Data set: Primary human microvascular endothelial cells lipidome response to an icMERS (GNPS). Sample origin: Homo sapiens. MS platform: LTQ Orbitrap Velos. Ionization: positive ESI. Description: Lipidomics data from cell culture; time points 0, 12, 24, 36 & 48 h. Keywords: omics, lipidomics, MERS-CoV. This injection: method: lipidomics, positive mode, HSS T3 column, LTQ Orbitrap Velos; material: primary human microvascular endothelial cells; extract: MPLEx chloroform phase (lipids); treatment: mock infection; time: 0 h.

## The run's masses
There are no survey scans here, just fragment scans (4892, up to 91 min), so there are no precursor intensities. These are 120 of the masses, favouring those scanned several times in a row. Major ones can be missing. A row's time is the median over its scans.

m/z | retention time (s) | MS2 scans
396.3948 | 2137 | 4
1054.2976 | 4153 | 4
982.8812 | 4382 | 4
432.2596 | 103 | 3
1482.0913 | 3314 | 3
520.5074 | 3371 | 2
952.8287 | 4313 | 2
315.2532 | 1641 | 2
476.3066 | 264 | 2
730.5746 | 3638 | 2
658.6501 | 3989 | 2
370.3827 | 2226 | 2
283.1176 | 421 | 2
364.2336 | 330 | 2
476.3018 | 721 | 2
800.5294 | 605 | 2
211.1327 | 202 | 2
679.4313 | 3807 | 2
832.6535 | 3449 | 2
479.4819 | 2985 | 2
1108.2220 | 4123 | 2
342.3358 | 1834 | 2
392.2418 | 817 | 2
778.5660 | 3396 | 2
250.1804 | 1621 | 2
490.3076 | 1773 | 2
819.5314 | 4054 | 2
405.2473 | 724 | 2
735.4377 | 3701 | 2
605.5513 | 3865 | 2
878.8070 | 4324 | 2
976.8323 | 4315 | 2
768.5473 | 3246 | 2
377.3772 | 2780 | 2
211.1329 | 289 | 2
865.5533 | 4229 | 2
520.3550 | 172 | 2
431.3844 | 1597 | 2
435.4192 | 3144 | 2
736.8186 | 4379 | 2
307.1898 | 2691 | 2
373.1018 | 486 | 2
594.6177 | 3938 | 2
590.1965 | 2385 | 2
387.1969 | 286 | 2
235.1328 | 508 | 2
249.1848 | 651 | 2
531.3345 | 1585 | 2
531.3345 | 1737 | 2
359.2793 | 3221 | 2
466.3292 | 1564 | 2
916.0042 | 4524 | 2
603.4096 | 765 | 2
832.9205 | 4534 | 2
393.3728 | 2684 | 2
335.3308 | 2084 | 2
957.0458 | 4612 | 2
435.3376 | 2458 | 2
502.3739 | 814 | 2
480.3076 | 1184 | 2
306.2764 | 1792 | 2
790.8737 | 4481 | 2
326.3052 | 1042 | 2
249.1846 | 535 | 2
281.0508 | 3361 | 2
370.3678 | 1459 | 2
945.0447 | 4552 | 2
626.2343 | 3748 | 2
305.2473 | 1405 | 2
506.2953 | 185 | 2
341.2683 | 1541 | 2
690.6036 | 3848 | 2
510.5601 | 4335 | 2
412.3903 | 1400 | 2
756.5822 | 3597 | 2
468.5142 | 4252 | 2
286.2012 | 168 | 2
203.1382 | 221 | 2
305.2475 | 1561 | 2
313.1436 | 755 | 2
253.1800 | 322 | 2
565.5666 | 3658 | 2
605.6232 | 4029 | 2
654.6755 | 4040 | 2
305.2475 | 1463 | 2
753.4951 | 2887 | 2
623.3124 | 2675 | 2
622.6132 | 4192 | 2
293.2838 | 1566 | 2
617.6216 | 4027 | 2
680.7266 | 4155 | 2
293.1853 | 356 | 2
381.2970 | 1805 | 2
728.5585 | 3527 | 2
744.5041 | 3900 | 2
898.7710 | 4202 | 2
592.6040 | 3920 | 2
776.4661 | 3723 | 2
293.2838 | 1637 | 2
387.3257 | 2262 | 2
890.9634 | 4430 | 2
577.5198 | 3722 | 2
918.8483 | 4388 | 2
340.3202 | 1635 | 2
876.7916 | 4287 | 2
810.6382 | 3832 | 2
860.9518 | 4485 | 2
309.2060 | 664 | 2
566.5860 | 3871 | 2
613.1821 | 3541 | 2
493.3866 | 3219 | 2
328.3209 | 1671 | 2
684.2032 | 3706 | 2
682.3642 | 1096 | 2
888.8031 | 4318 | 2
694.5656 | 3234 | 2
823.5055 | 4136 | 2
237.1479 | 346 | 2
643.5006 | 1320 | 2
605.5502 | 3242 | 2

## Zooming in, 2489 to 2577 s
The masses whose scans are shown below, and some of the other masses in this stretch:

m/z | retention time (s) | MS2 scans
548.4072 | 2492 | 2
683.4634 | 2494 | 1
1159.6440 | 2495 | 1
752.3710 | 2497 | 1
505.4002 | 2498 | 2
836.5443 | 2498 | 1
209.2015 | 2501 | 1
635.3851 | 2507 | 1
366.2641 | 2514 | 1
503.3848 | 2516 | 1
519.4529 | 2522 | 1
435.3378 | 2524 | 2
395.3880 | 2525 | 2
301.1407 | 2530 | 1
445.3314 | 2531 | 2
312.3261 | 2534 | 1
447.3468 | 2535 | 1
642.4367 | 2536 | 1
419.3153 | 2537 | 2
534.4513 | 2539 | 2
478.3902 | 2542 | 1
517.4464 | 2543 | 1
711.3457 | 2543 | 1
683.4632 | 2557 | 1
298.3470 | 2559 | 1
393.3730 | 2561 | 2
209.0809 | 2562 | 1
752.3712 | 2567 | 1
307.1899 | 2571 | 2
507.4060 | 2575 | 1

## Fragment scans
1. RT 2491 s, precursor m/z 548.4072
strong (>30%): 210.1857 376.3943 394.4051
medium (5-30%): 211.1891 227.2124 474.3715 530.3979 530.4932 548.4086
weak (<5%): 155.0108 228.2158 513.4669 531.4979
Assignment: Losses from the precursor: H2O to 530.3979. Candidate ion formulas, none certain: C31H54N3O5+ 0.09. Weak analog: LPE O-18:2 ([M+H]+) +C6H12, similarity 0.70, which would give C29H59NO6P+.

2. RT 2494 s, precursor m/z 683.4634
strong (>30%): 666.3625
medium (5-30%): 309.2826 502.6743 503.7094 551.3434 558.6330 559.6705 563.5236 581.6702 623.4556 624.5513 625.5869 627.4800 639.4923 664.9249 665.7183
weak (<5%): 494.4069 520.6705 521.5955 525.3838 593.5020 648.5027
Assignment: Ion formula probably C40H63N2O7+. This ion alone may not settle the call. Some main peaks are unassigned, so the spectrum may be mixed.

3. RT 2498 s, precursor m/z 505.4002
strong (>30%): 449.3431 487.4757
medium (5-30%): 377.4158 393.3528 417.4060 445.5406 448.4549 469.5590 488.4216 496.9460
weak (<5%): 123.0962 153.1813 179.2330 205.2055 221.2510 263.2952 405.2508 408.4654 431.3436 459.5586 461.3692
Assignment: Ion formula probably C30H53N2O4+. A better scan would help confirm this. Some main peaks are unassigned, so the spectrum may be mixed.

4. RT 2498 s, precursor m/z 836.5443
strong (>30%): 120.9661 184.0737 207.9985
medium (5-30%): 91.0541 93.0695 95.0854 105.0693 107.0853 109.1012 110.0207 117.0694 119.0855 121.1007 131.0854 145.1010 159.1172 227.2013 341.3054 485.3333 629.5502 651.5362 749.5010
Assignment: Assigned ions: 651.5362 C43H71O4+, 341.3054 C21H41O3+, 184.0737 C5H15NO4P+, 131.0854 C10H11+, 95.0854 C7H11+, 93.0695 C7H9+. Lipid PS 40:6 (C46H78NO10P, [M+H]+); chains and positions are not fixed. Confidence 0.91.

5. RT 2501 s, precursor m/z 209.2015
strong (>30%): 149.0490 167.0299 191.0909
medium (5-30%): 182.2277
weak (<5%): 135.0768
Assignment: The ion is C13H25N2+. A better scan would help confirm this. Some main peaks are unassigned, so the spectrum may be mixed.

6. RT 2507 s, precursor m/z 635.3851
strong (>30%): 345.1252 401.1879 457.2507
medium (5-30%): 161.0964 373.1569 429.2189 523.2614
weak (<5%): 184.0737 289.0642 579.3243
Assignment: Candidate ion formulas, none certain: C39H56O5P+ 0.44.

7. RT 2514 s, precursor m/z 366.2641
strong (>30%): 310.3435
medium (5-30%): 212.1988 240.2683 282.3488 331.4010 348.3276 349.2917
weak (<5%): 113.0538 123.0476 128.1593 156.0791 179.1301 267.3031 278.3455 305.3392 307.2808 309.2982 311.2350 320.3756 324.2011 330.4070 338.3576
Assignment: Ion formula probably C21H36NO4+. Some main peaks are unassigned, so the spectrum may be mixed.

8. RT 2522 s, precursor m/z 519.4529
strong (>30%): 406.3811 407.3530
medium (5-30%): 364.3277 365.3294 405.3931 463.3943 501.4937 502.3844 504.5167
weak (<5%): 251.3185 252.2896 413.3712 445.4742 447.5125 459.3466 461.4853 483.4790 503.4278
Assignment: Candidate ion formulas, none certain: C32H59N2O3+ 0.09.

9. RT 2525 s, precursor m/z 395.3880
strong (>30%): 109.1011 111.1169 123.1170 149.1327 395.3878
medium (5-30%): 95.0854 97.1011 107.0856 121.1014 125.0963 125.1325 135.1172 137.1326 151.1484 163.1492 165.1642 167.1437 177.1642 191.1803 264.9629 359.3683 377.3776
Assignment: Assigned ions: 149.1327 C11H17+, 109.1011 C8H13+. C26H51O2+; most likely C26H50O2 as [M+H]+. No structure assigned. Confidence 0.76.

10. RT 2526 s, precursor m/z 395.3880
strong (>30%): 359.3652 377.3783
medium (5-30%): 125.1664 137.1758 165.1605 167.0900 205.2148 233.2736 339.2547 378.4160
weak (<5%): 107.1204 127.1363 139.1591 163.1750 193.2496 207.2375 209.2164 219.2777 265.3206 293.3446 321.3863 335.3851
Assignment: Losses from the precursor: H2O to 377.3783. C26H51O2+; most likely C26H50O2 as [M+H]+. No structure assigned. Confidence 0.86.

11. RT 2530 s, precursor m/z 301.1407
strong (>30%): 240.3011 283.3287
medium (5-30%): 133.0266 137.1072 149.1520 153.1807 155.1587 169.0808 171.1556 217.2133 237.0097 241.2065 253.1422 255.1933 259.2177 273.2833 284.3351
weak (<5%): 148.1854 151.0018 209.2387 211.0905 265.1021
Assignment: Ion formula probably C16H22NaO4+. A better scan would help confirm this. Some main peaks are unassigned, so the spectrum may be mixed.

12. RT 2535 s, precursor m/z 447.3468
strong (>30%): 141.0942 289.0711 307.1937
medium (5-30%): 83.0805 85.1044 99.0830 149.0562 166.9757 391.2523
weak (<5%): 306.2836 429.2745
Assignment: C28H47O4+; most likely C28H46O4 as [M+H]+. No structure assigned. Some main peaks are unassigned, so the spectrum may be mixed.

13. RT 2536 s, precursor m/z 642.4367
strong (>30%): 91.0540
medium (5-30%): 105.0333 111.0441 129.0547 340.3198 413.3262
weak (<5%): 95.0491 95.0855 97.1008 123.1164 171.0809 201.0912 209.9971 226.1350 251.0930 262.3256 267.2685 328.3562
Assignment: C38H60NO7+; most likely C38H56O7 as [M+NH4]+. No structure assigned. Confidence 0.96.
Ranked candidates for C38H56O7 [M+NH4]+: CCCCCCCCCCCCCCCCCC(=O)OCC(O)C1OC(c2ccccc2)OC2COC(c3ccccc3)OC21 12%; CC(C)CCCCCCCCCCCCCCC(=O)OCC(O)C1OC(c2ccccc2)OC2COC(c3ccccc3)OC21 4%; none of these 84%

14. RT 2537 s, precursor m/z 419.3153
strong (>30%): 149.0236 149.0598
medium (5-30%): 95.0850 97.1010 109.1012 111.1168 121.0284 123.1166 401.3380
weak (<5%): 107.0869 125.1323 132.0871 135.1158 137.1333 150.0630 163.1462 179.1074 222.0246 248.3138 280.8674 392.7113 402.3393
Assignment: Fragments: 149.0598 C9H9O2+, 149.0236 C8H5O3+. C26H43O4+; most likely C26H42O4 as [M+H]+. No structure assigned. Confidence 0.96.
Ranked candidates for C26H42O4 [M+H]+: Diisononyl phthalate, CC(C)CCCCCCOC(=O)c1ccccc1C(=O)OCCCCCCC(C)C 24%; 2-(16-methylheptadecoxycarbonyl)benzoic acid, CC(C)CCCCCCCCCCCCCCCOC(=O)c1ccccc1C(=O)O 7%; 2-octadecoxycarbonylbenzoic acid, CCCCCCCCCCCCCCCCCCOC(=O)c1ccccc1C(=O)O 6%; Octyl decyl phthalate, CCCCCCCCCCOC(=O)c1ccccc1C(=O)OCCCCCCCC 4%; bis(2,3-dimethylheptan-2-yl) benzene-1,2-dicarboxylate, CCCCC(C)C(C)(C)OC(=O)c1ccccc1C(=O)OC(C)(C)C(C)CCCC 3%; none of these 56%

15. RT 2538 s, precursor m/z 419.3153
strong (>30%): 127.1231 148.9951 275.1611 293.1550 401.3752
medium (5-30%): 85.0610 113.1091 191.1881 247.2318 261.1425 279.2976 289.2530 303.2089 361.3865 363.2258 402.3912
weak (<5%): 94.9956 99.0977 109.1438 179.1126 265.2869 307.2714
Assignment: Ion formula probably C26H43O4+. Some main peaks are unassigned, so the spectrum may be mixed.

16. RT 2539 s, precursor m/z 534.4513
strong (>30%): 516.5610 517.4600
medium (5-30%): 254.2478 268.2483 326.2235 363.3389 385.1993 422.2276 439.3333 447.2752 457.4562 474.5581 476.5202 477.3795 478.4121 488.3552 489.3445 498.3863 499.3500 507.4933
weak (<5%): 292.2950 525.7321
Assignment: Ion formula probably C33H60NO4+. A better scan would help confirm this. Some main peaks are unassigned, so the spectrum may be mixed.

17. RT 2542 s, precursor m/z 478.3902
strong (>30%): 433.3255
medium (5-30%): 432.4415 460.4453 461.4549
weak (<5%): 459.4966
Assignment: Ion formula probably C29H52NO4+. A better scan would help confirm this. Some main peaks are unassigned, so the spectrum may be mixed.

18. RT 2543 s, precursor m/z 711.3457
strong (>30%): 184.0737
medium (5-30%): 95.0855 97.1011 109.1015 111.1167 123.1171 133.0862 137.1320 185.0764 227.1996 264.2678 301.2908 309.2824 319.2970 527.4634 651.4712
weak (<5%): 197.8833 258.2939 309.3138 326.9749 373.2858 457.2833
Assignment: Low-mass fragments fit 123.1171 C9H15+, 111.1167 C8H15+, 109.1015 C8H13+, 97.1011 C7H13+, 95.0855 C7H11+.

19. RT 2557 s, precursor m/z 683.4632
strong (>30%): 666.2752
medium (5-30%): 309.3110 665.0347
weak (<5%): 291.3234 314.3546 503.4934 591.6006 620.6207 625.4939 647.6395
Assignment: Ion formula probably C40H63N2O7+. This ion alone may not settle the call. Some main peaks are unassigned, so the spectrum may be mixed.

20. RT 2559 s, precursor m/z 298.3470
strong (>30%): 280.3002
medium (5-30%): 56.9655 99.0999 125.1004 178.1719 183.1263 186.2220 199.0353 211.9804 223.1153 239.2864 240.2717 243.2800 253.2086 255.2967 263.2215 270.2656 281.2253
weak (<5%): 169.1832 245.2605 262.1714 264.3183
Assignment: Ion formula probably C20H44N+. Some main peaks are unassigned, so the spectrum may be mixed.

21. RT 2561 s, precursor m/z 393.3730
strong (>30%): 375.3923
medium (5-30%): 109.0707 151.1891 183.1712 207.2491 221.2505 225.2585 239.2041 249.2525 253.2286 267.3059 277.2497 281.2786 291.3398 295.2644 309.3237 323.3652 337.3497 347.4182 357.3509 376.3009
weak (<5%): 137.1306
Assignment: Ion formula probably C26H49O2+. A better scan would help confirm this. Some main peaks are unassigned, so the spectrum may be mixed.

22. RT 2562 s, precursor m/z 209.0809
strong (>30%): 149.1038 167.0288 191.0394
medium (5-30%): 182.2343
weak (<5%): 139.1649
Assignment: Ion formula probably C11H13O4+. A better scan would help confirm this. Some main peaks are unassigned, so the spectrum may be mixed.

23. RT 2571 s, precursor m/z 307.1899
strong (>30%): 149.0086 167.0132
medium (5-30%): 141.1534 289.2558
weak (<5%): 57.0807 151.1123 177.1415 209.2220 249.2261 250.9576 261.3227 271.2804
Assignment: The ion is C18H27O4+. A better scan would help confirm this. Some main peaks are unassigned, so the spectrum may be mixed.

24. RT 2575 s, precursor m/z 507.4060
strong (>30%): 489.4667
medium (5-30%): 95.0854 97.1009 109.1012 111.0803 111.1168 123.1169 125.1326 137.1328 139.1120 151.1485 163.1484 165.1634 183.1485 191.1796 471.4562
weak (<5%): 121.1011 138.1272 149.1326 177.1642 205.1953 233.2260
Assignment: Low-mass fragments fit 151.1485 C11H19+, 137.1328 C10H17+, 123.1169 C9H15+, 109.1012 C8H13+, 95.0854 C7H11+.

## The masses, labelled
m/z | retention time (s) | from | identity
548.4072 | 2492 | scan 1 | unknown
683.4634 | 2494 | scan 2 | tentatively C40H63N2O7+ (the spectrum may be mixed)
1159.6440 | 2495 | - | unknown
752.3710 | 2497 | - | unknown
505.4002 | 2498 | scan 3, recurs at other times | tentatively C30H53N2O4+ (the spectrum may be mixed) (perhaps background, or a peak's tail)
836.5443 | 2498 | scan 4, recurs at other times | PS 40:6, C46H78NO10P [M+H]+ (perhaps background, or a peak's tail)
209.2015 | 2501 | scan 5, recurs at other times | probably C13H25N2+ (the spectrum may be mixed) (perhaps background, or a peak's tail)
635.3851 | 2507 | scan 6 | unknown
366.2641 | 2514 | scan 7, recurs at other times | tentatively C21H36NO4+ (the spectrum may be mixed) (perhaps background, or a peak's tail)
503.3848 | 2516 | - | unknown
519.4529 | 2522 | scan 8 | unknown
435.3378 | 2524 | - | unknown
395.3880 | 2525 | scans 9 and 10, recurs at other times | probably C26H50O2 [M+H]+ (perhaps background, or a peak's tail)
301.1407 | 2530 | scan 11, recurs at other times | tentatively C16H22NaO4+ (the spectrum may be mixed) (perhaps background, or a peak's tail)
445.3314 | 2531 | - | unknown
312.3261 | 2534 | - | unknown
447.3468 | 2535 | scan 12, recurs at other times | probably C28H46O4 [M+H]+ (the spectrum may be mixed) (perhaps background, or a peak's tail)
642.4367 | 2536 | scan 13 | probably C38H56O7 [M+NH4]+
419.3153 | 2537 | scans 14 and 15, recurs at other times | probably C26H42O4 [M+H]+ (perhaps background, or a peak's tail)
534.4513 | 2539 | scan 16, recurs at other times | tentatively C33H60NO4+ (the spectrum may be mixed) (perhaps background, or a peak's tail)
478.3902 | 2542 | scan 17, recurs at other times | tentatively C29H52NO4+ (the spectrum may be mixed) (perhaps background, or a peak's tail)
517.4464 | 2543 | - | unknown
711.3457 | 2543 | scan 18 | unknown
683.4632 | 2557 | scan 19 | tentatively C40H63N2O7+ (the spectrum may be mixed)
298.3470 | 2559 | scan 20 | tentatively C20H44N+ (the spectrum may be mixed)
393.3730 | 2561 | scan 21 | tentatively C26H49O2+ (the spectrum may be mixed)
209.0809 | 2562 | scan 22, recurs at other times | tentatively C11H13O4+ (the spectrum may be mixed) (perhaps background, or a peak's tail)
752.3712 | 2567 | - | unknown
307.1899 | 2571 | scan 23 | probably C18H27O4+ (the spectrum may be mixed)
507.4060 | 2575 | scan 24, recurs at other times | unknown (perhaps background, or a peak's tail)